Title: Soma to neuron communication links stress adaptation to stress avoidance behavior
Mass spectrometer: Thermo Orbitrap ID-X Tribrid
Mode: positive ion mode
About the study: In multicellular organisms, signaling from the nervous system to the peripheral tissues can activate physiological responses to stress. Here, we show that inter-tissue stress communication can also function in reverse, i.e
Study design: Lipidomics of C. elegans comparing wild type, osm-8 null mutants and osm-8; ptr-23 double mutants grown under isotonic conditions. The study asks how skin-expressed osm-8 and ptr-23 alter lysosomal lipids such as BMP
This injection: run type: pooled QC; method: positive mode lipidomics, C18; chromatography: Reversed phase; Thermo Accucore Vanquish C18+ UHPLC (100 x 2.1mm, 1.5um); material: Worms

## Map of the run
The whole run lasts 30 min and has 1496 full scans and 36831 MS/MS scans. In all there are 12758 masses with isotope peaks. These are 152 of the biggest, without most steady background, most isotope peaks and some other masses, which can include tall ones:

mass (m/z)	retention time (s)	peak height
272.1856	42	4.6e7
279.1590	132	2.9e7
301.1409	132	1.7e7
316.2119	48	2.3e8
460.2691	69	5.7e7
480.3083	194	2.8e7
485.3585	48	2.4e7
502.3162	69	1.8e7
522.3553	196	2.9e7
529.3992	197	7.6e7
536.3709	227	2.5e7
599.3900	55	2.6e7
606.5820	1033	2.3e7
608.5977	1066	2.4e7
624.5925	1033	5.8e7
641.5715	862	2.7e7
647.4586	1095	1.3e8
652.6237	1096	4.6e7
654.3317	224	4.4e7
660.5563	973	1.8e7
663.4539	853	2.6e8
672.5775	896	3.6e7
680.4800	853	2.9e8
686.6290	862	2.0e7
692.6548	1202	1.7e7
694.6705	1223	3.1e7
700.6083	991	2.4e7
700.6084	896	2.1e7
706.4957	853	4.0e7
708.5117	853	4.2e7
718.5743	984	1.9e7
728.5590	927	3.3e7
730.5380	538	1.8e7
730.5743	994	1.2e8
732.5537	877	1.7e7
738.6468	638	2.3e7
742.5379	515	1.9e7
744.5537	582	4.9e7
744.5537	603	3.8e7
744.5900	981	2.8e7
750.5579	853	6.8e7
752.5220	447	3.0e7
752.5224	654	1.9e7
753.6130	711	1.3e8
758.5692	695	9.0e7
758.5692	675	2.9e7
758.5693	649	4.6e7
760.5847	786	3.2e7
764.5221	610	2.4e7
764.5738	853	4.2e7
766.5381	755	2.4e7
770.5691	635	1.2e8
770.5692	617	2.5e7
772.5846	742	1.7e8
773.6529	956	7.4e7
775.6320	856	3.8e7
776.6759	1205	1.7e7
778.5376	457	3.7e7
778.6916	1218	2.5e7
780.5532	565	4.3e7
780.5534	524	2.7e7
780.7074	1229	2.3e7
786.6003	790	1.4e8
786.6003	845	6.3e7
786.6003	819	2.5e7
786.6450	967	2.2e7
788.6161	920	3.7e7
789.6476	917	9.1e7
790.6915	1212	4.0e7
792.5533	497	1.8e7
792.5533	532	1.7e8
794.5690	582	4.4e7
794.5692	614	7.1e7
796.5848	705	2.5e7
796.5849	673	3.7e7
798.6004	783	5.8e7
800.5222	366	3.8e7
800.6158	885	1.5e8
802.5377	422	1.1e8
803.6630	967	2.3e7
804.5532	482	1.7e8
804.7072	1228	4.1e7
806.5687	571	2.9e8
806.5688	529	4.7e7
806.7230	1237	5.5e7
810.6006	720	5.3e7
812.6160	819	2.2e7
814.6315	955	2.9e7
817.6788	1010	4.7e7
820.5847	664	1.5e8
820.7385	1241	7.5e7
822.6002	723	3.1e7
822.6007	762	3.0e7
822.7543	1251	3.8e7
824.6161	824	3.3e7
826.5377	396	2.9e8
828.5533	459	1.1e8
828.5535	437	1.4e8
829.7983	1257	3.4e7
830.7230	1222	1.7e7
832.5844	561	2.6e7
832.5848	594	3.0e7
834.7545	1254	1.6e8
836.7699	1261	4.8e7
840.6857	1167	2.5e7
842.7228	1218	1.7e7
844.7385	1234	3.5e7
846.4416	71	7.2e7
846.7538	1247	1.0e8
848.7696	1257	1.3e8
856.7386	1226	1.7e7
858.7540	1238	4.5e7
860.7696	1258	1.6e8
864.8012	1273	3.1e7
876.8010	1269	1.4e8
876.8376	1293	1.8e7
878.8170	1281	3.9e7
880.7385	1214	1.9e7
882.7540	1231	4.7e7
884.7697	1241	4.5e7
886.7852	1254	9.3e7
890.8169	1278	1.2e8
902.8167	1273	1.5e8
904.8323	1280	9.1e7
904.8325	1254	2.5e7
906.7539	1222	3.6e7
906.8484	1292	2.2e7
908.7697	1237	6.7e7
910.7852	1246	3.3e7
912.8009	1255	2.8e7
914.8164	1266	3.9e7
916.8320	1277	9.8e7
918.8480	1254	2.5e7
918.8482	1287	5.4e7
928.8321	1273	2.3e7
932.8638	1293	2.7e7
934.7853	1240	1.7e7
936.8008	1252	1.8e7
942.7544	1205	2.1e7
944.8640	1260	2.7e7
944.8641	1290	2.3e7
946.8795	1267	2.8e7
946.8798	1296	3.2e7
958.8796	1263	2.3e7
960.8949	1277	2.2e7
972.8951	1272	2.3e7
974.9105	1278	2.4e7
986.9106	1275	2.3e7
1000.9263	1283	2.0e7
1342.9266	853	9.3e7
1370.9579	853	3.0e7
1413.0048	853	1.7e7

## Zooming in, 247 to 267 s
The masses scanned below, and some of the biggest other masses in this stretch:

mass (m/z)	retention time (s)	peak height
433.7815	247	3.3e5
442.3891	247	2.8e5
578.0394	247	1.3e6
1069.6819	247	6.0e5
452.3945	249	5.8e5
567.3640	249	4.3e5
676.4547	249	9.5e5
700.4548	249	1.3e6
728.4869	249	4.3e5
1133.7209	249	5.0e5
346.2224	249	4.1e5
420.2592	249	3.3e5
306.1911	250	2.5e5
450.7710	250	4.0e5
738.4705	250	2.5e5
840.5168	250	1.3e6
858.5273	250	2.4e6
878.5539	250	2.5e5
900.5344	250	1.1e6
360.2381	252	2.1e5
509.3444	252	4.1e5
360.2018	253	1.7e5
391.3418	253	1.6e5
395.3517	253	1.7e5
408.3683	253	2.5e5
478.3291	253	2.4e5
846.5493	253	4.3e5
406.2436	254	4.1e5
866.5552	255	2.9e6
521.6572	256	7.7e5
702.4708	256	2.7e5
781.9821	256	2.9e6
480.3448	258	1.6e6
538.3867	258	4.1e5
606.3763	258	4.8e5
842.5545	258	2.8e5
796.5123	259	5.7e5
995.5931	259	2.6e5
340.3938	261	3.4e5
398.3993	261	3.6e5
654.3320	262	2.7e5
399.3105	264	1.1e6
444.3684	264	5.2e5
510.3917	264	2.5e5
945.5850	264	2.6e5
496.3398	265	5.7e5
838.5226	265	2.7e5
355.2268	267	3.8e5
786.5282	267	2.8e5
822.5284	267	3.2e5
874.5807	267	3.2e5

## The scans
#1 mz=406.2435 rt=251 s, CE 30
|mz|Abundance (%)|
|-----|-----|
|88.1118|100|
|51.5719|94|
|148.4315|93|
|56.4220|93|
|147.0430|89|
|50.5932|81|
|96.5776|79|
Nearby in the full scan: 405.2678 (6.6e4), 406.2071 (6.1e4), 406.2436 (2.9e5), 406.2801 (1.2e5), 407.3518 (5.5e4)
Tentative composition C19H36NO8+. This scan alone may not settle the call. Some main peaks are unassigned, so the spectrum may be mixed.

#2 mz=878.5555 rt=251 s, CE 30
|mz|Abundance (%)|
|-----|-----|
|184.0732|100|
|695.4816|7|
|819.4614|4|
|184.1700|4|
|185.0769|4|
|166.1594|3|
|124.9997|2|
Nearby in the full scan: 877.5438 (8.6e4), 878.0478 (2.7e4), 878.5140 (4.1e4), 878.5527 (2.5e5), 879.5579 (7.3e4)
Tentative composition C48H81NO11P+.
Peak formulas, by exact mass: m/z 184.0732 C5H15NO4P+

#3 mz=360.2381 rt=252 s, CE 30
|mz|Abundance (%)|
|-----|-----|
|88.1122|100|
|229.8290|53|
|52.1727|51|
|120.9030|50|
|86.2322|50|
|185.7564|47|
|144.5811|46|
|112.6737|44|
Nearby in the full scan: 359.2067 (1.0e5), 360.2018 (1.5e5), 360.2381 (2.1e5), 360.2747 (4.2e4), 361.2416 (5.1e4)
Tentative composition C18H34NO6+. This scan alone may not settle the call. Some main peaks are unassigned, so the spectrum may be mixed. The spectrum may be mixed.

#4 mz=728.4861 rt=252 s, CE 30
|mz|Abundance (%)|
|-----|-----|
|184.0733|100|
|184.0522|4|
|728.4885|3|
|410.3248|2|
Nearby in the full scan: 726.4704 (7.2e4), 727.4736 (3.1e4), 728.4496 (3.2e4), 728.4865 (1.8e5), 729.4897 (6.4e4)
Probably PS 33:2, C39H72NO10P, as [M+H-H2O]+.
Peak formulas, by exact mass: m/z 728.4885 C39H71NO9P+ precursor | m/z 184.0733 C5H15NO4P+

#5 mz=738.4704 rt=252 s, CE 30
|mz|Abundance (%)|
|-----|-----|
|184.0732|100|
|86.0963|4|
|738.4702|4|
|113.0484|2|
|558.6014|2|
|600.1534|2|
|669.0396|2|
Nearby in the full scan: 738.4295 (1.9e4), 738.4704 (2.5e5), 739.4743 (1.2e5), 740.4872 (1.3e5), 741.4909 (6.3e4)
A weak lead: PS O-34:6, C40H68NO9P, [M+H]+.
Peak formulas, by exact mass: m/z 738.4702 C40H69NO9P+ precursor | m/z 184.0732 C5H15NO4P+ | m/z 86.0963 C5H12N+

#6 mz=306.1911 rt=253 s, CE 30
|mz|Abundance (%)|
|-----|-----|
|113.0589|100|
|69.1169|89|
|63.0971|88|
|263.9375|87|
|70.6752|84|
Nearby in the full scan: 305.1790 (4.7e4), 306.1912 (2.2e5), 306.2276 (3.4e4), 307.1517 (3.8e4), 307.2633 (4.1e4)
Tentative composition C14H28NO6+. This scan alone may not settle the call. Some main peaks are unassigned, so the spectrum may be mixed.

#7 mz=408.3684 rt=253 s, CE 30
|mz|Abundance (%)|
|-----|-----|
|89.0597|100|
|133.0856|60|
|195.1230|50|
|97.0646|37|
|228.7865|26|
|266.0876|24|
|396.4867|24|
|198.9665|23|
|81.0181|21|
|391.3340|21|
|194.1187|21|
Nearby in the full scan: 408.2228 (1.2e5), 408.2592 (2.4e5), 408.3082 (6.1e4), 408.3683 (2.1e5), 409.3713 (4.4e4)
Tentative composition C22H50NO5+. The spectrum may be mixed.
Candidates for C22H46O5 [M+NH4]+, with the chance of each: 2-[2-[2-(2-tetradecoxyethoxy)ethoxy]ethoxy]ethanol, CCCCCCCCCCCCCCOCCOCCOCCOCCO 0.22 | not listed 0.78
Peak formulas, by exact mass: m/z 195.1230 C8H19O5+ | m/z 97.0646 C6H9O+

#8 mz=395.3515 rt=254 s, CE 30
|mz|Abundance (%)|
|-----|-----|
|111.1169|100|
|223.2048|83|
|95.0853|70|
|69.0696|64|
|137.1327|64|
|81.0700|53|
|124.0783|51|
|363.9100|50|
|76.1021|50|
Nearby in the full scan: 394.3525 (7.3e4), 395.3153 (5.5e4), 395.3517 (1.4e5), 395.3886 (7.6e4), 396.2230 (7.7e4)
A weak lead: MG 22:1, C25H48O4, [M+H-H2O]+. This scan alone may not settle the call. The spectrum may be mixed.
Peak formulas, by exact mass: m/z 223.2048 C15H27O+ | m/z 137.1327 C10H17+ | m/z 111.1169 C8H15+ | m/z 95.0853 C7H11+ | m/z 81.0700 C6H9+ | m/z 69.0696 C5H9+

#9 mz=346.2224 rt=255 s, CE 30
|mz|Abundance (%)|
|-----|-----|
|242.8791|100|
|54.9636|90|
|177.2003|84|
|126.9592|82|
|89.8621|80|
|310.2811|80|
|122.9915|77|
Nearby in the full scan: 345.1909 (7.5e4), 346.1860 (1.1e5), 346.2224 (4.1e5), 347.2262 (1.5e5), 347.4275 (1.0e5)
Ion formula C17H32NO6+; adduct and structure open. This scan alone may not settle the call. Some main peaks are unassigned, so the spectrum may be mixed.

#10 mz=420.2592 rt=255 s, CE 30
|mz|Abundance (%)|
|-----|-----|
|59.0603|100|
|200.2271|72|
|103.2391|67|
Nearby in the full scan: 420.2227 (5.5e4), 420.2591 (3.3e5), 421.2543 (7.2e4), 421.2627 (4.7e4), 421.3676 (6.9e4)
Tentative composition C20H38NO8+. This scan alone may not settle the call. Some main peaks are unassigned, so the spectrum may be mixed.

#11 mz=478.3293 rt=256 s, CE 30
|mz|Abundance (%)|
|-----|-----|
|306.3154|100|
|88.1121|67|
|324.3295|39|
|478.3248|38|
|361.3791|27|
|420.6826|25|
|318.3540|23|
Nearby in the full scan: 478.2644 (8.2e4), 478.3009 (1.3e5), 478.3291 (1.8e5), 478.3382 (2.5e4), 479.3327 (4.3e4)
Probably LPE O-19:2, C24H48NO6P, as [M+H]+. This scan alone may not settle the call. The spectrum may be mixed.
Peak formulas, by exact mass: m/z 478.3248 C24H49NO6P+ precursor | m/z 306.3154 C21H40N+ | m/z 88.1121 C5H14N+

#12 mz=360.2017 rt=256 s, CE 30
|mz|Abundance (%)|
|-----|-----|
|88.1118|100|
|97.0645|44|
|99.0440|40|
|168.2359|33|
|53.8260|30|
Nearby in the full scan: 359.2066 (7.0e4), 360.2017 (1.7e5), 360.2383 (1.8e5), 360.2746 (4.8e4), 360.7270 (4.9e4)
Ion formula C17H30NO7+; adduct and structure open. This ion alone may not settle the call. The spectrum may be mixed.
Peak formulas, by exact mass: m/z 99.0440 C5H7O2+ | m/z 97.0645 C6H9O+ | m/z 88.1118 C5H14N+

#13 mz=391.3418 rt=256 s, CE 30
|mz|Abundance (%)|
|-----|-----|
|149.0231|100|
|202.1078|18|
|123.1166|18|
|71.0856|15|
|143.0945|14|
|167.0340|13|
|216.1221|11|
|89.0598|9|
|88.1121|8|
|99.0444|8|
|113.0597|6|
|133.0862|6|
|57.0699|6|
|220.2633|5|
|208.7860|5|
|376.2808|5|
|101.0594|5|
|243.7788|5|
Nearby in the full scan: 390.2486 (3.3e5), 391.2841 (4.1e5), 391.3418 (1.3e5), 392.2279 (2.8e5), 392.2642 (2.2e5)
Tentative composition C22H47O5+. The spectrum may be mixed.

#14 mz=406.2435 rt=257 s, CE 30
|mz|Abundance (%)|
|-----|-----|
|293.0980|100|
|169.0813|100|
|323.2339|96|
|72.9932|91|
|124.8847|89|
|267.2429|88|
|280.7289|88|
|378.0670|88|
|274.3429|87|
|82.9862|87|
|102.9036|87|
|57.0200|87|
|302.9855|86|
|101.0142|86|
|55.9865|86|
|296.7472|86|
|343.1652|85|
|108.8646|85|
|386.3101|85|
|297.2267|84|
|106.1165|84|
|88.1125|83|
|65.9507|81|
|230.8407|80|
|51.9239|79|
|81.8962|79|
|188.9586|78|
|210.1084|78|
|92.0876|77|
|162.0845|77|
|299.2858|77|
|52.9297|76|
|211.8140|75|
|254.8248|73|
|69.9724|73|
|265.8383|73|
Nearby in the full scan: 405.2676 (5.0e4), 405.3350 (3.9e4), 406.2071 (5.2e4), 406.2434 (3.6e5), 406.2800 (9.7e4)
Tentative composition C19H36NO8+. This scan alone may not settle the call. Some main peaks are unassigned, so the spectrum may be mixed.

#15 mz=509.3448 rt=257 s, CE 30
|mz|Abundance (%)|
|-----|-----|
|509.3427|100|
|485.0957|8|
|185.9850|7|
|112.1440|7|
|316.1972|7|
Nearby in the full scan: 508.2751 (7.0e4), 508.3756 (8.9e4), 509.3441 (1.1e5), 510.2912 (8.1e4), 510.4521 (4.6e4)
Ion formula C27H50NaO7+; adduct and structure open. This ion alone may not settle the call.

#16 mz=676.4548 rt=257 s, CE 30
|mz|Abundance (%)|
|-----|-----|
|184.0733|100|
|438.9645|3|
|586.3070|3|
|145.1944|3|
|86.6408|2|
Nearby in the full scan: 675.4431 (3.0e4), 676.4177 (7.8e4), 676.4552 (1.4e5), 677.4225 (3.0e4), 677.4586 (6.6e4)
Tentative composition C35H67NO9P+. Likely class: Glycerophospholipids.
Peak formulas, by exact mass: m/z 184.0733 C5H15NO4P+

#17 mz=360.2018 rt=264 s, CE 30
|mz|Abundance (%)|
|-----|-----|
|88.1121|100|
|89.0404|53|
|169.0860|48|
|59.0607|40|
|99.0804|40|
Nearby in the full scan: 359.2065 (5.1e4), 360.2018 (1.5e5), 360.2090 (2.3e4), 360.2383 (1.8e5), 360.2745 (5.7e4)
Tentative composition C17H30NO7+. This ion alone may not settle the call. The spectrum may be mixed.
Peak formulas, by exact mass: m/z 169.0860 C9H13O3+ | m/z 99.0804 C6H11O+ | m/z 88.1121 C5H14N+

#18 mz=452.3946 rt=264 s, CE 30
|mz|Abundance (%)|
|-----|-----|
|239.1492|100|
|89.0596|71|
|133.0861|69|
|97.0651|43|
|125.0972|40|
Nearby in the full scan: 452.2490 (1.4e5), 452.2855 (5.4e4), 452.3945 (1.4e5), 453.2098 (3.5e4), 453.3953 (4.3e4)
Likely formula C24H50O6 ([M+NH4]+, ion C24H54NO6+). The spectrum may be mixed.
Candidates for C24H50O6 [M+NH4]+, with the chance of each: CCCCCCCCCCCCCCOCCOCCOCCOCCOCCO 0.26 | not listed 0.74
Peak formulas, by exact mass: m/z 239.1492 C10H23O6+ | m/z 97.0651 C6H9O+

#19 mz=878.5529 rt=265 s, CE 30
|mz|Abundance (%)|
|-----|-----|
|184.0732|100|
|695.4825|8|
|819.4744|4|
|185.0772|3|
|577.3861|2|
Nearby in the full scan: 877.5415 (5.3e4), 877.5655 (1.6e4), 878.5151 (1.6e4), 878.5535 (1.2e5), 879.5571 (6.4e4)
Tentative composition C48H81NO11P+.
Peak formulas, by exact mass: m/z 184.0732 C5H15NO4P+

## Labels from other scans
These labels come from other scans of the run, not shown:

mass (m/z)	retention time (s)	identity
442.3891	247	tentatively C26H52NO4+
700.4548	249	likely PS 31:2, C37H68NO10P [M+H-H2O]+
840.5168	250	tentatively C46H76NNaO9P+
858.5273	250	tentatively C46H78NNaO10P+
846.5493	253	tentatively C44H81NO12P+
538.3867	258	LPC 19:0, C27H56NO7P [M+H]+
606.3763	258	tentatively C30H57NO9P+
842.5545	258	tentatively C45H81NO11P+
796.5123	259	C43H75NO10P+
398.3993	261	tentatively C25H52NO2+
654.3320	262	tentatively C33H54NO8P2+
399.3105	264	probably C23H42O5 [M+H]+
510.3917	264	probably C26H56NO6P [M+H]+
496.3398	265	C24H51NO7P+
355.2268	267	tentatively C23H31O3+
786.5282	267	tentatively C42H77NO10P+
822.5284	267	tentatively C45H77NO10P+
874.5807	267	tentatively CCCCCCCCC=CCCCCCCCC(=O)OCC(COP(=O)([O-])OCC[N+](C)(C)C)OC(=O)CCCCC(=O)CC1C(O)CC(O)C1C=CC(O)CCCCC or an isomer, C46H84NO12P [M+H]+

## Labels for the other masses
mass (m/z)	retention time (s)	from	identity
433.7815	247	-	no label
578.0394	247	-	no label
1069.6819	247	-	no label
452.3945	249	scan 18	probably C24H50O6 [M+NH4]+ (the spectrum may be mixed)
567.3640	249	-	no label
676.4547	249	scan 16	tentatively C35H67NO9P+
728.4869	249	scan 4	likely PS 33:2, C39H72NO10P [M+H-H2O]+
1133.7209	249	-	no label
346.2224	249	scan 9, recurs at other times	probably C17H32NO6+ (the spectrum may be mixed) (perhaps background, or a peak's tail)
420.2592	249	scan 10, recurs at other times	tentatively C20H38NO8+ (the spectrum may be mixed) (perhaps background, or a peak's tail)
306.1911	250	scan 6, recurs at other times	tentatively C14H28NO6+ (the spectrum may be mixed) (perhaps background, or a peak's tail)
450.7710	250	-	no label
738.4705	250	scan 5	tentatively PS O-34:6, C40H68NO9P [M+H]+
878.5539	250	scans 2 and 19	tentatively C48H81NO11P+
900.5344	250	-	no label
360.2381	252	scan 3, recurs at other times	tentatively C18H34NO6+ (the spectrum may be mixed) (perhaps background, or a peak's tail)
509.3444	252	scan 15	probably C27H50NaO7+
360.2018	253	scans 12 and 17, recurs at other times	probably C17H30NO7+ (the spectrum may be mixed) (perhaps background, or a peak's tail)
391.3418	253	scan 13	tentatively C22H47O5+ (the spectrum may be mixed)
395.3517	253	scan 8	tentatively MG 22:1, C25H48O4 [M+H-H2O]+ (the spectrum may be mixed)
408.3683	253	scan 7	tentatively C22H50NO5+ (the spectrum may be mixed)
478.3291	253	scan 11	likely LPE O-19:2, C24H48NO6P [M+H]+ (the spectrum may be mixed)
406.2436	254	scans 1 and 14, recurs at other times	tentatively C19H36NO8+ (the spectrum may be mixed) (perhaps background, or a peak's tail)
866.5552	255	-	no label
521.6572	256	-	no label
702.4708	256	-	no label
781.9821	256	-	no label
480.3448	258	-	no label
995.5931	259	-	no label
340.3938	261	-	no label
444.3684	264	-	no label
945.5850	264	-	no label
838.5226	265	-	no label